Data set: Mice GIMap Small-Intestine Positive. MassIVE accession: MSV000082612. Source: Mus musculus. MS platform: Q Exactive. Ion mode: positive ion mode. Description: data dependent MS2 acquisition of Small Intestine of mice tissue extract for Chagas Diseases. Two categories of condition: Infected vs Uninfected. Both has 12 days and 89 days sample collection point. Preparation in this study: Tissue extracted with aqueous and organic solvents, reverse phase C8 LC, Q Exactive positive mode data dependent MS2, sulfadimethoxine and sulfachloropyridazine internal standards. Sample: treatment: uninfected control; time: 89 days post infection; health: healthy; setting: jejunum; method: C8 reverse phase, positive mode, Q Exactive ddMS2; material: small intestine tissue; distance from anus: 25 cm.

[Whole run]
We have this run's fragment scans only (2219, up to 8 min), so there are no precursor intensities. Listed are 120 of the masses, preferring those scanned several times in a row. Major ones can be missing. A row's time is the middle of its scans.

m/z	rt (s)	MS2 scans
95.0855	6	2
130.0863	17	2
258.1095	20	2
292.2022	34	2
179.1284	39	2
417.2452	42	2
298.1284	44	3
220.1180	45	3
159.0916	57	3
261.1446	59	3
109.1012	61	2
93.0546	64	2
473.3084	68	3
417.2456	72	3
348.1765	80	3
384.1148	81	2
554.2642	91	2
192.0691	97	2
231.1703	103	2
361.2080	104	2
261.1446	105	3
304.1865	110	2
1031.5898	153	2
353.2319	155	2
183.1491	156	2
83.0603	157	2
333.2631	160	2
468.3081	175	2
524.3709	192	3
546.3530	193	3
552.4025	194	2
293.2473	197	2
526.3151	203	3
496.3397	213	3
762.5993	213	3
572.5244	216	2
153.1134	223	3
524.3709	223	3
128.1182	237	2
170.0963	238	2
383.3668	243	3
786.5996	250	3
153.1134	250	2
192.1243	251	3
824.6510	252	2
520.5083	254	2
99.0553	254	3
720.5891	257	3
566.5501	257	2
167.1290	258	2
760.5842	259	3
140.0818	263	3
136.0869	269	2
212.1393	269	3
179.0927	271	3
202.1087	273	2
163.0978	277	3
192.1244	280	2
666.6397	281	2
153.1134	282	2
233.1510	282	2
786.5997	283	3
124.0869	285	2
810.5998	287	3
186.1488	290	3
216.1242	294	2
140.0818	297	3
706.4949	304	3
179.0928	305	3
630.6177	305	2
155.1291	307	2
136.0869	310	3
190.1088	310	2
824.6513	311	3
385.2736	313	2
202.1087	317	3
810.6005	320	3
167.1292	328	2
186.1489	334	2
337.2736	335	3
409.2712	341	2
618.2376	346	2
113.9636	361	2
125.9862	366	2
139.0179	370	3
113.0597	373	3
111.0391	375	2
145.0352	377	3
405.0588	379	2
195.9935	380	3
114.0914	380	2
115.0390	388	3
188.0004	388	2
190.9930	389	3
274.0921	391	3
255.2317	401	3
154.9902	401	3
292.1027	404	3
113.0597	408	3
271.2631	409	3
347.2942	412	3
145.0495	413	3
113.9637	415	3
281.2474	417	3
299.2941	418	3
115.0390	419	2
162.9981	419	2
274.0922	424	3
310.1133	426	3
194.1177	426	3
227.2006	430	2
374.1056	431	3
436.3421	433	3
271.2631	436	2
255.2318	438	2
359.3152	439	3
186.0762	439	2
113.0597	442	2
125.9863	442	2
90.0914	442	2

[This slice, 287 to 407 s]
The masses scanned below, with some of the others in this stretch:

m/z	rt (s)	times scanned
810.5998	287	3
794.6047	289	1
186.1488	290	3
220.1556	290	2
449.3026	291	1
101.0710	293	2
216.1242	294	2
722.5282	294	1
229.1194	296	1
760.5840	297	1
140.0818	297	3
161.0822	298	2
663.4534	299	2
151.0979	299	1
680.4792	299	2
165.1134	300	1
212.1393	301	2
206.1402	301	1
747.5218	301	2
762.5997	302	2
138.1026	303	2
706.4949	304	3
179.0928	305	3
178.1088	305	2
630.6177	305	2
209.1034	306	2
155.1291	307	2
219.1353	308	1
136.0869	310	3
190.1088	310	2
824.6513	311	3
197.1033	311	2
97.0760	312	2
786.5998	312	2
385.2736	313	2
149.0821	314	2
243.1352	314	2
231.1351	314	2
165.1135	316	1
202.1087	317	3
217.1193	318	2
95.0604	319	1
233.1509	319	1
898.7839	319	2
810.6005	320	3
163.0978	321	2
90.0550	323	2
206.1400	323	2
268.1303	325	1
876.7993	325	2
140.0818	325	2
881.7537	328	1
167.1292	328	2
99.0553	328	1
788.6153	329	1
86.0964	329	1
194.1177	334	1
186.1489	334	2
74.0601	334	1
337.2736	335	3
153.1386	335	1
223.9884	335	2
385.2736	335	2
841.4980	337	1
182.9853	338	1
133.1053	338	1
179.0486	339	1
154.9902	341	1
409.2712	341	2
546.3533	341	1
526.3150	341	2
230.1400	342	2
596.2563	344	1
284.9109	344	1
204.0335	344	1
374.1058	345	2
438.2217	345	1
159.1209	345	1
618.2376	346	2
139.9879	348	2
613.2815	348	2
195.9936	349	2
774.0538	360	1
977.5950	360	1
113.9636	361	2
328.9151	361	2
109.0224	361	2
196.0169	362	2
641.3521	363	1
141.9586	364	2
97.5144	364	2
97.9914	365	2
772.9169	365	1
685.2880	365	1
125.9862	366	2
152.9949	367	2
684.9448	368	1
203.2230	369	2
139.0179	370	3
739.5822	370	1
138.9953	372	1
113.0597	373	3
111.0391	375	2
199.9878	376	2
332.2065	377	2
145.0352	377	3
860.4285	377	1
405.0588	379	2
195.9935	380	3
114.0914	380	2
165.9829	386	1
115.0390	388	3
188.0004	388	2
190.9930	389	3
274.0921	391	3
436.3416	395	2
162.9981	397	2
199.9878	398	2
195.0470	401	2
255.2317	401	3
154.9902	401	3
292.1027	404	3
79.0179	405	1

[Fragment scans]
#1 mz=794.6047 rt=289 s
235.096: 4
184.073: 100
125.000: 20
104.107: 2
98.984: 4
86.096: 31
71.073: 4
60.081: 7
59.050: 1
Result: Level 3: PC O-38:5 | C46H84NO7P | [M+H]+.
Assigned peaks:
  m/z 184.073 C5H15NO4P+
  m/z 125.000 C2H6O4P+
  m/z 86.096 C5H12N+
  m/z 60.081 C3H10N+

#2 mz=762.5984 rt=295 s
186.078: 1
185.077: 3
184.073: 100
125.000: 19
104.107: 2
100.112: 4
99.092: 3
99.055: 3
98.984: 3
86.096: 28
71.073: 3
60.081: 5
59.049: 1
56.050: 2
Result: Level 3: PC 34:0 | C42H84NO8P | [M+H]+.
Assigned peaks:
  m/z 184.073 C5H15NO4P+
  m/z 125.000 C2H6O4P+
  m/z 100.112 C6H14N+
  m/z 86.096 C5H12N+
  m/z 60.081 C3H10N+

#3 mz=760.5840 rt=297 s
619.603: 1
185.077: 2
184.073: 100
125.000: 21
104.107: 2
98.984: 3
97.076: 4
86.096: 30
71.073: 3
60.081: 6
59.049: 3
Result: Fragments are those of a phosphatidylcholine. Mass fits PC 34:1, C42H82NO8P, as [M+H]+.
Assigned peaks:
  m/z 184.073 C5H15NO4P+
  m/z 125.000 C2H6O4P+
  m/z 86.096 C5H12N+
  m/z 60.081 C3H10N+

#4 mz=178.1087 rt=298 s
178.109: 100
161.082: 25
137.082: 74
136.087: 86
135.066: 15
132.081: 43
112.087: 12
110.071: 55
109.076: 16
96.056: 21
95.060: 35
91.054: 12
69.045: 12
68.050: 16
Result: The ion is C8H12N5+. Confidence 1.00.
Assigned peaks:
  m/z 178.109 precursor
  m/z 161.082 C8H9N4+
  m/z 137.082 C6H9N4+
  m/z 136.087 C7H10N3+
  m/z 135.066 C6H7N4+
  m/z 112.087 C5H10N3+
  m/z 110.071 C5H8N3+
  m/z 109.076 C6H9N2+
  m/z 96.056 C4H6N3+
  m/z 95.060 C5H7N2+
  m/z 69.045 C3H5N2+
  m/z 68.050 C4H6N+

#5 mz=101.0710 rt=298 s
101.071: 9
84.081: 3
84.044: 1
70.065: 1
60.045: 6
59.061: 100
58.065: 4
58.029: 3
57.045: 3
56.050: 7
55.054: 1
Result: Ion C4H9N2O+, likely [M+H]+ of C4H8N2O; structure open. Confidence 0.81. Likely class: Carboxylic acids and derivatives.
Candidates for C4H8N2O [M+H]+, with the chance of each:
  N-(1-aminoethylidene)acetamide, CC(=O)N=C(C)N (0.20)
  N-(methyliminomethyl)acetamide, CN=CNC(C)=O (0.05)
  something else (0.75)
Assigned peaks:
  m/z 101.071 precursor
  m/z 60.045 C2H6NO+
  m/z 59.061 C2H7N2+
  m/z 56.050 C3H6N+

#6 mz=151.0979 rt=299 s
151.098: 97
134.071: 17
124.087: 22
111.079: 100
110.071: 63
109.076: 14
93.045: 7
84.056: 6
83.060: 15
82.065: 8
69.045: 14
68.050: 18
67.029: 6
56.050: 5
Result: The ion is C7H11N4+. Confidence 0.99.
Assigned peaks:
  m/z 151.098 precursor
  m/z 134.071 C7H8N3+
  m/z 124.087 C6H10N3+
  m/z 110.071 C5H8N3+
  m/z 109.076 C6H9N2+
  m/z 93.045 C5H5N2+
  m/z 84.056 C3H6N3+
  m/z 83.060 C4H7N2+
  m/z 82.065 C5H8N+
  m/z 69.045 C3H5N2+
  m/z 68.050 C4H6N+
  m/z 67.029 C3H3N2+
  m/z 56.050 C3H6N+

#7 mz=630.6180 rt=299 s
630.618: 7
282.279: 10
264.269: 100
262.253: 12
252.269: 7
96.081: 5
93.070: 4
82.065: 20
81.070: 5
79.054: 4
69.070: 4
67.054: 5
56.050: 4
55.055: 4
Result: Fragments are those of a ceramide. Mass fits Cer 18:1;O2/24:1, C42H81NO3, as [M+H-H2O]+.
Assigned peaks:
  m/z 630.618 precursor
  m/z 282.279 C18H36NO+
  m/z 264.269 C18H34N+
  m/z 262.253 C18H32N+
  m/z 252.269 C17H34N+
  m/z 96.081 C6H10N+
  m/z 82.065 C5H8N+
  m/z 81.070 C6H9+
  m/z 79.054 C6H7+
  m/z 67.054 C5H7+
  m/z 56.050 C3H6N+
  m/z 55.055 C4H7+

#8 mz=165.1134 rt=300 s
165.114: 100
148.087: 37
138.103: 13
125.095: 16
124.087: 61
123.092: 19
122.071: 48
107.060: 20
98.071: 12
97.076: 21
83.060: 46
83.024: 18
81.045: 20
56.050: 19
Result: The ion is C8H13N4+. Confidence 1.00.
Assigned peaks:
  m/z 165.114 precursor
  m/z 148.087 C8H10N3+
  m/z 138.103 C7H12N3+
  m/z 124.087 C6H10N3+
  m/z 123.092 C7H11N2+
  m/z 122.071 C6H8N3+
  m/z 107.060 C6H7N2+
  m/z 98.071 C4H8N3+
  m/z 97.076 C5H9N2+
  m/z 83.060 C4H7N2+
  m/z 81.045 C4H5N2+
  m/z 56.050 C3H6N+

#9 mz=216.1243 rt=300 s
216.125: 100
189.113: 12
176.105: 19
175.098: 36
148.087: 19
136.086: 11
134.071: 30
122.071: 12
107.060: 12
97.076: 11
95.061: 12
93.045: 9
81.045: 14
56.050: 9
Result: The ion is C11H14N5+. Confidence 1.00.
Assigned peaks:
  m/z 216.125 precursor
  m/z 189.113 C10H13N4+
  m/z 176.105 C9H12N4+•
  m/z 175.098 C9H11N4+
  m/z 148.087 C8H10N3+
  m/z 136.086 C7H10N3+
  m/z 134.071 C7H8N3+
  m/z 122.071 C6H8N3+
  m/z 107.060 C6H7N2+
  m/z 97.076 C5H9N2+
  m/z 95.061 C5H7N2+
  m/z 93.045 C5H5N2+
  m/z 81.045 C4H5N2+
  m/z 56.050 C3H6N+

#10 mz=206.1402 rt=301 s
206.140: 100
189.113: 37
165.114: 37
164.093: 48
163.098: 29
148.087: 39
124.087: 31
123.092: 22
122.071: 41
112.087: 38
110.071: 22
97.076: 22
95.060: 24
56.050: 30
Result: Ion formula probably C10H16N5+. Confidence 0.80.
Assigned peaks:
  m/z 206.140 precursor
  m/z 189.113 C10H13N4+
  m/z 165.114 C8H13N4+
  m/z 164.093 C7H10N5+
  m/z 163.098 C8H11N4+
  m/z 148.087 C8H10N3+
  m/z 124.087 C6H10N3+
  m/z 123.092 C7H11N2+
  m/z 122.071 C6H8N3+
  m/z 112.087 C5H10N3+
  m/z 110.071 C5H8N3+
  m/z 97.076 C5H9N2+
  m/z 95.060 C5H7N2+
  m/z 56.050 C3H6N+

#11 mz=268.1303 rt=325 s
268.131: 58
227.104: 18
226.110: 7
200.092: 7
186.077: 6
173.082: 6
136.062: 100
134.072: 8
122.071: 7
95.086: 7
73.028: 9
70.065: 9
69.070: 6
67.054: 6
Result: By mass alone: 173.082 C9H9N4+, 136.062 C5H6N5+, 134.072 C7H8N3+, 122.071 C6H8N3+, 95.086 C7H11+, 73.028 C3H5O2+, 70.065 C4H8N+, 69.070 C5H9+, 67.054 C5H7+. Often a marker: 136.062 (protonated adenine); isomers are possible. Tentative formulas, best first: C13H14N7+ 0.27.

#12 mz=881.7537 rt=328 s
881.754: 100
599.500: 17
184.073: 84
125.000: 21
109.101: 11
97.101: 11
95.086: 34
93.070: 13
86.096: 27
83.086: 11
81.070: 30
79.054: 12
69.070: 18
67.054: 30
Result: By mass alone: 109.101 C8H13+, 97.101 C7H13+, 95.086 C7H11+, 93.070 C7H9+, 86.096 C5H12N+, 83.086 C6H11+, 81.070 C6H9+, 79.054 C6H7+, 69.070 C5H9+, 67.054 C5H7+.

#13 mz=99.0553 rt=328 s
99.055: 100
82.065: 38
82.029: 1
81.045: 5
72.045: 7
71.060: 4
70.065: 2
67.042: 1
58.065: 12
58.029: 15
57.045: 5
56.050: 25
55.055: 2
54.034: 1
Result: Ion formula probably C4H7N2O+. Confidence 0.75.
Assigned peaks:
  m/z 99.055 precursor
  m/z 81.045 C4H5N2+
  m/z 72.045 C3H6NO+
  m/z 71.060 C3H7N2+
  m/z 58.029 C2H4NO+
  m/z 57.045 C2H5N2+
  m/z 56.050 C3H6N+

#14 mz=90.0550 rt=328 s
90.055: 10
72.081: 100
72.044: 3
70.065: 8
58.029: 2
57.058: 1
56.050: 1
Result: The ion is C3H8NO2+. Much of the strong signal is not assigned to this ion.

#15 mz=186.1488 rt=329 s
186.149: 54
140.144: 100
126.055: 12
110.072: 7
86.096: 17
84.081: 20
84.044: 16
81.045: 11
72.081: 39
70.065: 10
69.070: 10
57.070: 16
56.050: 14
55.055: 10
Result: Ion C10H20NO2+, likely [M+H]+ of C10H19NO2; structure open. Confidence 0.82.
Candidates for C10H19NO2 [M+H]+, with the chance of each:
  3-methyl-2-(pent-4-enylamino)butanoic acid, C=CCCCNC(C(=O)O)C(C)C (0.06)
  2-(cyclopentylamino)-3-methylbutanoic acid, CC(C)C(NC1CCCC1)C(=O)O (0.05)
  3-methyl-2-(3-methylbut-2-enylamino)butanoic acid, CC(C)=CCNC(C(=O)O)C(C)C (0.04)
  something else (0.85)
Assigned peaks:
  m/z 186.149 precursor
  m/z 140.144 C9H18N+
  m/z 86.096 C5H12N+
  m/z 84.081 C5H10N+
  m/z 84.044 C4H6NO+
  m/z 72.081 C4H10N+
  m/z 70.065 C4H8N+
  m/z 69.070 C5H9+
  m/z 57.070 C4H9+
  m/z 56.050 C3H6N+
  m/z 55.055 C4H7+

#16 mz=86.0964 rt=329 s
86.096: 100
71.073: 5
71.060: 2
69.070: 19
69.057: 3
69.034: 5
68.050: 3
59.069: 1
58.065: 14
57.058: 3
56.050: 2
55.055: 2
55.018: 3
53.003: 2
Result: Ion C5H12N+, likely [M+H]+ of C5H11N; structure open. Confidence 0.79. Likely class: Organonitrogen compounds.
Assigned peaks:
  m/z 86.096 precursor
  m/z 69.070 C5H9+
  m/z 58.065 C3H8N+
  m/z 56.050 C3H6N+
  m/z 55.055 C4H7+

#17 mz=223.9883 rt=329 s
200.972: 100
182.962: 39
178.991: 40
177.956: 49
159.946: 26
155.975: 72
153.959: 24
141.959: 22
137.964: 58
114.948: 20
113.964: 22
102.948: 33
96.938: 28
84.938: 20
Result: Likely inorganic or metal-containing ion. A better scan would help confirm this. Confidence 0.78.

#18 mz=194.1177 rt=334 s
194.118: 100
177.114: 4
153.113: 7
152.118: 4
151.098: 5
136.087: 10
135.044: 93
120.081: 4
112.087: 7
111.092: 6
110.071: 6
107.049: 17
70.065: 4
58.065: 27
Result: Ion C11H16NO2+, likely [M+H]+ of C11H15NO2; structure open. Confidence 0.85.
Assigned peaks:
  m/z 194.118 precursor
  m/z 135.044 C8H7O2+
  m/z 107.049 C7H7O+
  m/z 58.065 C3H8N+

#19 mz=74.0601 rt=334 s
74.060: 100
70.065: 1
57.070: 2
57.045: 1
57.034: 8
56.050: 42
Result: Tentatively Aminoacetone, CC(=O)CN (C3H7NO, [M+H]+). Confidence 0.52.
Candidates for C3H7NO [M+H]+, with the chance of each:
  Aminoacetone, CC(=O)CN (0.52)
  something else (0.48)
Assigned peaks:
  m/z 74.060 precursor
  m/z 57.034 C3H5O+
  m/z 56.050 C3H6N+

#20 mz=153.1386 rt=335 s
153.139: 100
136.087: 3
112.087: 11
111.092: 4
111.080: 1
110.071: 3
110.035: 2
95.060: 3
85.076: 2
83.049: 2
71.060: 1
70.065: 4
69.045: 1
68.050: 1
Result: Ion formula probably C9H17N2+.

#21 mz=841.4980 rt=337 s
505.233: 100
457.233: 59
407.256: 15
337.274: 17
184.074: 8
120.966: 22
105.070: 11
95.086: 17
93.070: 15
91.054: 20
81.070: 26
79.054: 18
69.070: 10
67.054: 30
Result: Ion C46H75NaO10P+, likely [M+Na]+ of C46H75O10P; structure open. Confidence 0.86. Likely class: Glycerophospholipids.
Assigned peaks:
  m/z 505.233 C25H39NaO7P+
  m/z 457.233 C21H39NaO7P+
  m/z 337.274 C21H37O3+
  m/z 105.070 C8H9+
  m/z 95.086 C7H11+
  m/z 93.070 C7H9+
  m/z 91.054 C7H7+
  m/z 81.070 C6H9+
  m/z 79.054 C6H7+
  m/z 69.070 C5H9+
  m/z 67.054 C5H7+

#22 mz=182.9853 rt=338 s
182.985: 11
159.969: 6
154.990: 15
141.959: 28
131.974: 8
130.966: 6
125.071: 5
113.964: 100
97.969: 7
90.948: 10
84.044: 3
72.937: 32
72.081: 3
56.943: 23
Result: Likely inorganic or metal-containing ion. Confidence 0.80.

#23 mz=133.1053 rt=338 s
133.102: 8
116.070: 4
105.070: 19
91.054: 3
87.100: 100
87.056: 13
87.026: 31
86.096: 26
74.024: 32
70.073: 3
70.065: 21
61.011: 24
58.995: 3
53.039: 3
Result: The ion is C6H14NO2+. What was isolated is the M+1 isotope of that ion.

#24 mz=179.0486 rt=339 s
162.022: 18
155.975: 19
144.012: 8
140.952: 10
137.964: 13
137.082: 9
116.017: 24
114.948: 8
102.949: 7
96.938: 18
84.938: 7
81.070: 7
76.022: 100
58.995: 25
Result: [M+H]+ of C5H10N2O3S; probably Cys-gly, NC(CS)C(=O)NCC(=O)O or a near isomer. Confidence 0.84. Likely class: Carboxylic acids and derivatives.
Assigned peaks:
  m/z 162.022 C5H8NO3S+
  m/z 144.012 C5H6NO2S+
  m/z 116.017 C4H6NOS+
  m/z 76.022 C2H6NS+
  m/z 58.995 C2H3S+

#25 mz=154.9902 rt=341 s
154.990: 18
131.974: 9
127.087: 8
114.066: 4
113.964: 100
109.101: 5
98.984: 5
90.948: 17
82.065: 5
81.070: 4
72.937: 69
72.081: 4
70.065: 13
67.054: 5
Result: Likely inorganic or metal-containing ion. Confidence 0.80.

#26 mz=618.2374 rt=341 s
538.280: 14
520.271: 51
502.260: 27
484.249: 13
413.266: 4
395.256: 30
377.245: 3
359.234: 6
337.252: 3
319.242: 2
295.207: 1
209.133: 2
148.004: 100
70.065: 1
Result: [M+Na]+ of C26H45NO10S2; a weak lead is 3-Sulfocholyltaurine, CC(CCC(=O)NCCS(=O)(=O)O)C1CCC2C3C(O)CC4CC(OS(=O)(=O)O)CCC4(C)C3CC(O)C12C or something close to it. Confidence 0.52. Likely class: Steroids and steroid derivatives.
Candidates for C26H45NO10S2 [M+Na]+, with the chance of each:
  3-Sulfocholyltaurine, CC(CCC(=O)NCCS(=O)(=O)O)C1CCC2C3C(O)CC4CC(OS(=O)(=O)O)CCC4(C)C3CC(O)C12C (0.14)
  CC(CCC(=O)NCCS(=O)(=O)O)C1CCC2C3C(OS(=O)(=O)O)CC4CC(O)CCC4(C)C3CC(O)C12C (0.09)
  CC(CCC(=O)NCCS(=O)(=O)O)C1CCC2C3C(OS(=O)(=O)O)C(O)C4CC(O)CCC4(C)C3CCC12C (0.07)
  something else (0.70)
Assigned peaks:
  m/z 538.280 C26H45NNaO7S+
  m/z 520.271 C26H43NNaO6S+
  m/z 502.260 C25H42O8S+•
  m/z 484.249 C25H40O7S+•
  m/z 148.004 C2H7NNaO3S+

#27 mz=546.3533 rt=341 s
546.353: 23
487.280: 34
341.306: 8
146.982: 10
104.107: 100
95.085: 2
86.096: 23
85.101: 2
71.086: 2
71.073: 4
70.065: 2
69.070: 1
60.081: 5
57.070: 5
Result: Ion C26H54NNaO7P+, likely [M+Na]+ of C26H54NO7P; structure open. Confidence 0.99. Likely class: Glycerophospholipids.
Assigned peaks:
  m/z 546.353 precursor
  m/z 487.280 C23H45NaO7P+
  m/z 341.306 C21H41O3+
  m/z 146.982 C2H5NaO4P+
  m/z 104.107 C5H14NO+
  m/z 86.096 C5H12N+
  m/z 60.081 C3H10N+
  m/z 57.070 C4H9+

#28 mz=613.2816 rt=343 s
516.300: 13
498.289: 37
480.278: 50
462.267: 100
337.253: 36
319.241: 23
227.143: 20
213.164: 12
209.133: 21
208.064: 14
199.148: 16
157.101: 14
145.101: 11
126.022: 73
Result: Elutes with scan 26, and together they fit one molecule, C26H45NO10S2, as [M+Na]+ there and [M+NH4]+ here. So this ion is probably C26H49N2O10S2+.
Assigned peaks:
  m/z 516.300 C26H46NO7S+
  m/z 227.143 C16H19O+
  m/z 213.164 C16H21+
  m/z 208.064 C7H14NO4S+
  m/z 199.148 C15H19+
  m/z 157.101 C12H13+
  m/z 145.101 C11H13+
  m/z 126.022 C2H8NO3S+

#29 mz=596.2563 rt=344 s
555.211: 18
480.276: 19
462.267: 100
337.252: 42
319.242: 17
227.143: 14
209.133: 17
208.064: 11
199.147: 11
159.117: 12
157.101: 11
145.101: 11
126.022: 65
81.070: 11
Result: Appears at about the same time as scan 26, and the two masses fit one molecule, C26H45NO10S2, as [M+Na]+ there and [M+H]+ here. The ion is then C26H46NO10S2+.
Assigned peaks:
  m/z 337.252 C24H33O+
  m/z 319.242 C24H31+
  m/z 227.143 C16H19O+
  m/z 209.133 C16H17+
  m/z 208.064 C7H14NO4S+
  m/z 199.147 C15H19+
  m/z 159.117 C12H15+
  m/z 157.101 C12H13+
  m/z 145.101 C11H13+
  m/z 126.022 C2H8NO3S+
  m/z 81.070 C6H9+

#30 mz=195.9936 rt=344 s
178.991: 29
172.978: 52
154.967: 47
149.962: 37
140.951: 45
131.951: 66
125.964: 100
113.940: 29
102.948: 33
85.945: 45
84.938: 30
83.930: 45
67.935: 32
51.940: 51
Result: Likely inorganic or metal-containing ion. Confidence 0.80.

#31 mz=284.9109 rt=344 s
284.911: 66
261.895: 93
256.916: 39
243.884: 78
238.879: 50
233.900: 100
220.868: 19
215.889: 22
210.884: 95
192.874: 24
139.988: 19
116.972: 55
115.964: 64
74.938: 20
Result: Likely inorganic or metal-containing ion. Confidence 0.80.

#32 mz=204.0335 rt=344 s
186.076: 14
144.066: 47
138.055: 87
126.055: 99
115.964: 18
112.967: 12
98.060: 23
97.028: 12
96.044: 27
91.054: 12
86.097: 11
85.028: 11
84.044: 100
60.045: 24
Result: By mass alone: 144.066 C6H10NO3+, 138.055 C7H8NO2+, 126.055 C6H8NO2+, 98.060 C5H8NO+, 97.028 C5H5O2+, 96.044 C5H6NO+, 85.028 C4H5O2+, 84.044 C4H6NO+, 60.045 C2H6NO+. Often a marker: 84.044 (glutamate or glutamine fragment); isomers are possible.

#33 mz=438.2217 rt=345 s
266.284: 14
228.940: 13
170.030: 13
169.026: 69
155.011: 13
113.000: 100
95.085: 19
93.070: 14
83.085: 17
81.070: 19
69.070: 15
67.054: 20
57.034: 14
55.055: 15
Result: By mass alone: 95.085 C7H11+, 93.070 C7H9+, 83.085 C6H11+, 81.070 C6H9+, 69.070 C5H9+, 67.054 C5H7+, 57.034 C3H5O+, 55.055 C4H7+.

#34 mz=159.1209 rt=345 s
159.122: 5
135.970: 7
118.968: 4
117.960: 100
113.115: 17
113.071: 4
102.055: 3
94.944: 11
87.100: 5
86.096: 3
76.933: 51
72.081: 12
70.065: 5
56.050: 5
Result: The ion is C8H16NO2+. What was isolated is the M+1 isotope of that ion.

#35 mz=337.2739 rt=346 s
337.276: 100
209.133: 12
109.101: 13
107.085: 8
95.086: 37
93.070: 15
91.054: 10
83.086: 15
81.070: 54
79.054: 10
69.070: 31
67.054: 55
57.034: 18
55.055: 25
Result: Tentative formulas, best first: C21H37O3+ 0.89. Under C21H37O3+: fragment formulas: 109.101 C8H13+, 107.085 C8H11+, 95.086 C7H11+, 93.070 C7H9+, 91.054 C7H7+, 83.086 C6H11+, 81.070 C6H9+, 79.054 C6H7+, 69.070 C5H9+, 67.054 C5H7+, 57.034 C3H5O+, 55.055 C4H7+.

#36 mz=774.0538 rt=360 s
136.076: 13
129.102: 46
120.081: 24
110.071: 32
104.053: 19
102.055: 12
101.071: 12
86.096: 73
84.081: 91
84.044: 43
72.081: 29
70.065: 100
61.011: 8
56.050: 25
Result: By mass alone: 136.076 C8H10NO+, 129.102 C6H13N2O+, 120.081 C8H10N+, 110.071 C5H8N3+, 102.055 C4H8NO2+, 101.071 C4H9N2O+, 86.096 C5H12N+, 84.081 C5H10N+, 84.044 C4H6NO+, 72.081 C4H10N+, 70.065 C4H8N+, 56.050 C3H6N+. Often a marker: 120.081 (phenylalanine immonium), 110.071 (histidine immonium), 86.096 (leucine or isoleucine immonium); isomers are possible.

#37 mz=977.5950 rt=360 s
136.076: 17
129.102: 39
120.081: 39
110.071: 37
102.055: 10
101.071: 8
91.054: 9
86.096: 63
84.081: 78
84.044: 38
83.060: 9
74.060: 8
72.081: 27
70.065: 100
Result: By mass alone: 136.076 C8H10NO+, 129.102 C6H13N2O+, 120.081 C8H10N+, 110.071 C5H8N3+, 102.055 C4H8NO2+, 101.071 C4H9N2O+, 91.054 C7H7+, 86.096 C5H12N+, 84.081 C5H10N+, 84.044 C4H6NO+, 83.060 C4H7N2+, 74.060 C3H8NO+, 72.081 C4H10N+, 70.065 C4H8N+. Often a marker: 136.076 (tyrosine immonium), 120.081 (phenylalanine immonium), 110.071 (histidine immonium); isomers are possible.

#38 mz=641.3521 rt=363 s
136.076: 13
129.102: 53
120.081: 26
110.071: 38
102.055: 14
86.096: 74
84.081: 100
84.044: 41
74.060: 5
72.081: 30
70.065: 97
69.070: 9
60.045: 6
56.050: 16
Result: By mass alone: 136.076 C8H10NO+, 129.102 C6H13N2O+, 120.081 C8H10N+, 110.071 C5H8N3+, 102.055 C4H8NO2+, 86.096 C5H12N+, 84.081 C5H10N+, 84.044 C4H6NO+, 74.060 C3H8NO+, 72.081 C4H10N+, 70.065 C4H8N+, 69.070 C5H9+, 60.045 C2H6NO+, 56.050 C3H6N+. Often a marker: 120.081 (phenylalanine immonium), 110.071 (histidine immonium), 86.096 (leucine or isoleucine immonium); isomers are possible.

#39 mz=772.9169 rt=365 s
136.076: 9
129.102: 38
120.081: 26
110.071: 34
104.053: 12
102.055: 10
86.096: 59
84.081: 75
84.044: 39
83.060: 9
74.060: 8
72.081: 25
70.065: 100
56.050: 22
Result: By mass alone: 136.076 C8H10NO+, 129.102 C6H13N2O+, 120.081 C8H10N+, 110.071 C5H8N3+, 102.055 C4H8NO2+, 86.096 C5H12N+, 84.081 C5H10N+, 84.044 C4H6NO+, 83.060 C4H7N2+, 74.060 C3H8NO+, 72.081 C4H10N+, 70.065 C4H8N+, 56.050 C3H6N+. Often a marker: 120.081 (phenylalanine immonium), 110.071 (histidine immonium), 86.096 (leucine or isoleucine immonium); isomers are possible.

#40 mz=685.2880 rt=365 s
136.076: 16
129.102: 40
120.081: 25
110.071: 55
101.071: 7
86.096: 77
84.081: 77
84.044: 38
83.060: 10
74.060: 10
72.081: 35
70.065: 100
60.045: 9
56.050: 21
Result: By mass alone: 136.076 C8H10NO+, 129.102 C6H13N2O+, 120.081 C8H10N+, 110.071 C5H8N3+, 101.071 C4H9N2O+, 86.096 C5H12N+, 84.081 C5H10N+, 84.044 C4H6NO+, 83.060 C4H7N2+, 74.060 C3H8NO+, 72.081 C4H10N+, 70.065 C4H8N+, 60.045 C2H6NO+, 56.050 C3H6N+. Often a marker: 136.076 (tyrosine immonium), 120.081 (phenylalanine immonium), 110.071 (histidine immonium); isomers are possible. Tentative formulas, best first: C25H45N6O16+ 0.13.

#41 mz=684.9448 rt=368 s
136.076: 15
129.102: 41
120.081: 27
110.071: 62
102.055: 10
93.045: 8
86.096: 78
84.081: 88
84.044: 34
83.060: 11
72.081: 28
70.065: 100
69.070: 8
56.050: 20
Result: By mass alone: 136.076 C8H10NO+, 129.102 C6H13N2O+, 120.081 C8H10N+, 110.071 C5H8N3+, 102.055 C4H8NO2+, 93.045 C5H5N2+, 86.096 C5H12N+, 84.081 C5H10N+, 84.044 C4H6NO+, 83.060 C4H7N2+, 72.081 C4H10N+, 70.065 C4H8N+, 69.070 C5H9+, 56.050 C3H6N+. Often a marker: 136.076 (tyrosine immonium), 120.081 (phenylalanine immonium), 110.071 (histidine immonium); isomers are possible.

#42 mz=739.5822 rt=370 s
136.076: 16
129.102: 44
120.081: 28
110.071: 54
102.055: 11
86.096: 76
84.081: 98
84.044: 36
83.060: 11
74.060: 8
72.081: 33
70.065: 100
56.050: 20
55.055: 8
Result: By mass alone: 136.076 C8H10NO+, 129.102 C6H13N2O+, 120.081 C8H10N+, 110.071 C5H8N3+, 102.055 C4H8NO2+, 86.096 C5H12N+, 84.081 C5H10N+, 84.044 C4H6NO+, 83.060 C4H7N2+, 74.060 C3H8NO+, 72.081 C4H10N+, 70.065 C4H8N+, 56.050 C3H6N+, 55.055 C4H7+. Often a marker: 136.076 (tyrosine immonium), 120.081 (phenylalanine immonium), 110.071 (histidine immonium); isomers are possible. Tentative formulas, best first: C42H79N2O8+ 0.50.

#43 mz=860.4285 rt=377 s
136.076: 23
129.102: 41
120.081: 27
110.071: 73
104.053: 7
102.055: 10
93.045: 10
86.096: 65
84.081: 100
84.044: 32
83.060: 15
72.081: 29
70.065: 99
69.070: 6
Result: By mass alone: 136.076 C8H10NO+, 129.102 C6H13N2O+, 120.081 C8H10N+, 110.071 C5H8N3+, 102.055 C4H8NO2+, 93.045 C5H5N2+, 86.096 C5H12N+, 84.081 C5H10N+, 84.044 C4H6NO+, 83.060 C4H7N2+, 72.081 C4H10N+, 70.065 C4H8N+, 69.070 C5H9+. Often a marker: 136.076 (tyrosine immonium), 120.081 (phenylalanine immonium), 110.071 (histidine immonium); isomers are possible.

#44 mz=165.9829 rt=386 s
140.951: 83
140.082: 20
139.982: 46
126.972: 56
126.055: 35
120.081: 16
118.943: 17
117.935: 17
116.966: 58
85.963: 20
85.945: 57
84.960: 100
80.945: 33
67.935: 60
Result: Likely inorganic or metal-containing ion. Confidence 0.80.

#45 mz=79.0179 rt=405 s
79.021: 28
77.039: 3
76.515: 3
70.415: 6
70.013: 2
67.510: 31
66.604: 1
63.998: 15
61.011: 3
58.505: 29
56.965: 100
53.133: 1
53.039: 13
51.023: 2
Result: Ion formula probably C5H3O+. Possibly formed in the source. Much of the strong signal is not assigned to this ion.

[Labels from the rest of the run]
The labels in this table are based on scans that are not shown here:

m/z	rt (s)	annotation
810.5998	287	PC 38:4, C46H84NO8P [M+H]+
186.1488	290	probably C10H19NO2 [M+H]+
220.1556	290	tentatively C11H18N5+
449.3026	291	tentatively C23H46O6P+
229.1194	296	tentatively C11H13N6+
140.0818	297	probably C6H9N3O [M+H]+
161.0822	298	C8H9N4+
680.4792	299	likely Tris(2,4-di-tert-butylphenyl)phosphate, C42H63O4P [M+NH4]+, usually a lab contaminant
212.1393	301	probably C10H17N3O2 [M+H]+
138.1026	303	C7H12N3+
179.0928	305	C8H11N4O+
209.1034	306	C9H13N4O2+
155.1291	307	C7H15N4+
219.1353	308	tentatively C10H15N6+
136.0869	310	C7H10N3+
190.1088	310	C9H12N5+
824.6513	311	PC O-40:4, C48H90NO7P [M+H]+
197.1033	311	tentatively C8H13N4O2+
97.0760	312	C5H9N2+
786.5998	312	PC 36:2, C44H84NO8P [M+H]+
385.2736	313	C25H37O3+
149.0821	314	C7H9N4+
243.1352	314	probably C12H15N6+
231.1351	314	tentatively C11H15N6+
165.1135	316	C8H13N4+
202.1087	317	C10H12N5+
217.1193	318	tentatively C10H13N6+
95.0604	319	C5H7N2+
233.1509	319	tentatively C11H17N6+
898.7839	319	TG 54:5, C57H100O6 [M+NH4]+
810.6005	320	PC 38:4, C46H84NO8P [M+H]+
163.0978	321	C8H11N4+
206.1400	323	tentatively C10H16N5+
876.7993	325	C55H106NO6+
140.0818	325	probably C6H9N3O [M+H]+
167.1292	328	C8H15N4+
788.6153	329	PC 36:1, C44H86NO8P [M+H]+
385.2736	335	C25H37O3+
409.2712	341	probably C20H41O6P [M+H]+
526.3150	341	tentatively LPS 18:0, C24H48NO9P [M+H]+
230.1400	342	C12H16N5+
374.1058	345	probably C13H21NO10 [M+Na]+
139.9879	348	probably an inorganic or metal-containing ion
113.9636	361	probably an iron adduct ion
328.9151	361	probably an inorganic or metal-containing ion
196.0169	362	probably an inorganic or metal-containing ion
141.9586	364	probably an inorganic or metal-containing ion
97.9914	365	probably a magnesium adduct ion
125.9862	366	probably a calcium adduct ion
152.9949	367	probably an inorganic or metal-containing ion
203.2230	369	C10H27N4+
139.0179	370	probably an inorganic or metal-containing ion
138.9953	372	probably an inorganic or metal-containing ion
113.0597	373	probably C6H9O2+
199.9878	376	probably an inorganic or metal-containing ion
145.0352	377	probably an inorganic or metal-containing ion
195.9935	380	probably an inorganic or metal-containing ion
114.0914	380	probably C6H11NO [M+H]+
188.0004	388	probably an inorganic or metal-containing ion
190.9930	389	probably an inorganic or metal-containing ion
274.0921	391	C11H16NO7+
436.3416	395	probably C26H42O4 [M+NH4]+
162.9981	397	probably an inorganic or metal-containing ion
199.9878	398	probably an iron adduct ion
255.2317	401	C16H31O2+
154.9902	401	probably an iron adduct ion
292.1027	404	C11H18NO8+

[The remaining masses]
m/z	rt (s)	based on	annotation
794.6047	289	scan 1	PC O-38:5, C46H84NO7P [M+H]+
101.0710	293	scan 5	probably C4H8N2O [M+H]+
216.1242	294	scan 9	C11H14N5+
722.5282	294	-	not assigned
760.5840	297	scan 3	PC 34:1, C42H82NO8P [M+H]+
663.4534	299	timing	probably [M+H]+ of the molecule that gives 680.4792 (likely Tris(2,4-di-tert-butylphenyl)phosphate), usually a lab contaminant
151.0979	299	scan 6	C7H11N4+
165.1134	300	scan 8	C8H13N4+
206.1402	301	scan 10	tentatively C10H16N5+
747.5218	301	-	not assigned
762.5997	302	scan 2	PC 34:0, C42H84NO8P [M+H]+
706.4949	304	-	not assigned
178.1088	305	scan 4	C8H12N5+
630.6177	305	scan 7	Cer 18:1;O2/24:1, C42H81NO3 [M+H-H2O]+
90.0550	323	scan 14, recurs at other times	probably C3H8NO2+ (the spectrum may be mixed) (perhaps background, or a peak's tail)
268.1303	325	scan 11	not assigned
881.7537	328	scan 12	not assigned
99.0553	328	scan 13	tentatively C4H7N2O+
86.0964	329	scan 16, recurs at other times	probably C5H11N [M+H]+ (perhaps background, or a peak's tail)
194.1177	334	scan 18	probably C11H15NO2 [M+H]+
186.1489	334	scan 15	probably C10H19NO2 [M+H]+
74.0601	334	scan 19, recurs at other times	tentatively Aminoacetone, C3H7NO [M+H]+ (perhaps background, or a peak's tail)
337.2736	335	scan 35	not assigned
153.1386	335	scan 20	tentatively C9H17N2+
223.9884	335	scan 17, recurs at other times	probably an inorganic or metal-containing ion (perhaps background, or a peak's tail)
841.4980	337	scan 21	probably C46H75O10P [M+Na]+
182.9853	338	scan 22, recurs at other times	probably an inorganic or metal-containing ion (perhaps background, or a peak's tail)
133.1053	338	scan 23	perhaps an isotope peak of C6H14NO2+
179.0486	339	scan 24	likely Cys-gly or an isomer, C5H10N2O3S [M+H]+
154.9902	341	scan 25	probably an inorganic or metal-containing ion
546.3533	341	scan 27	probably C26H54NO7P [M+Na]+
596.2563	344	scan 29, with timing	probably [M+H]+ of the molecule that gives 618.2376 (tentatively 3-Sulfocholyltaurine or an isomer)
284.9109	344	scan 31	probably an inorganic or metal-containing ion
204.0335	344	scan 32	not assigned
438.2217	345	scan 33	not assigned
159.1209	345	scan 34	perhaps an isotope peak of C8H16NO2+
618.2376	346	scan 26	tentatively 3-Sulfocholyltaurine or an isomer, C26H45NO10S2 [M+Na]+
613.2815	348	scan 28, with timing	probably [M+NH4]+ of the molecule that gives 618.2376 (tentatively 3-Sulfocholyltaurine or an isomer)
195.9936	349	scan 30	probably an inorganic or metal-containing ion
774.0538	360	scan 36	not assigned
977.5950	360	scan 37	not assigned
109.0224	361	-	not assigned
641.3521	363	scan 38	not assigned
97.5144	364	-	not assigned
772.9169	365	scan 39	not assigned
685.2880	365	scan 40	not assigned
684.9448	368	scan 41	not assigned
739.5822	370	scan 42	not assigned
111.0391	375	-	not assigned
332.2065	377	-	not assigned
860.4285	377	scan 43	not assigned
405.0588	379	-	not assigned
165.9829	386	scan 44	probably an inorganic or metal-containing ion
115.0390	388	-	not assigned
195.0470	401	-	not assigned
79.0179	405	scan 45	tentatively C5H3O+ (the spectrum may be mixed)

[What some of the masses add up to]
- At 299 s, 2 masses probably come from one molecule, likely Tris(2,4-di-tert-butylphenyl)phosphate (C42H63O4P), usually a lab contaminant: 680.4792 [M+NH4]+ and 663.4534 [M+H]+.
- At 346 s, 3 masses probably come from one molecule, tentatively 3-Sulfocholyltaurine or an isomer (C26H45NO10S2): 618.2376 [M+Na]+, 596.2563 [M+H]+ and 613.2815 [M+NH4]+.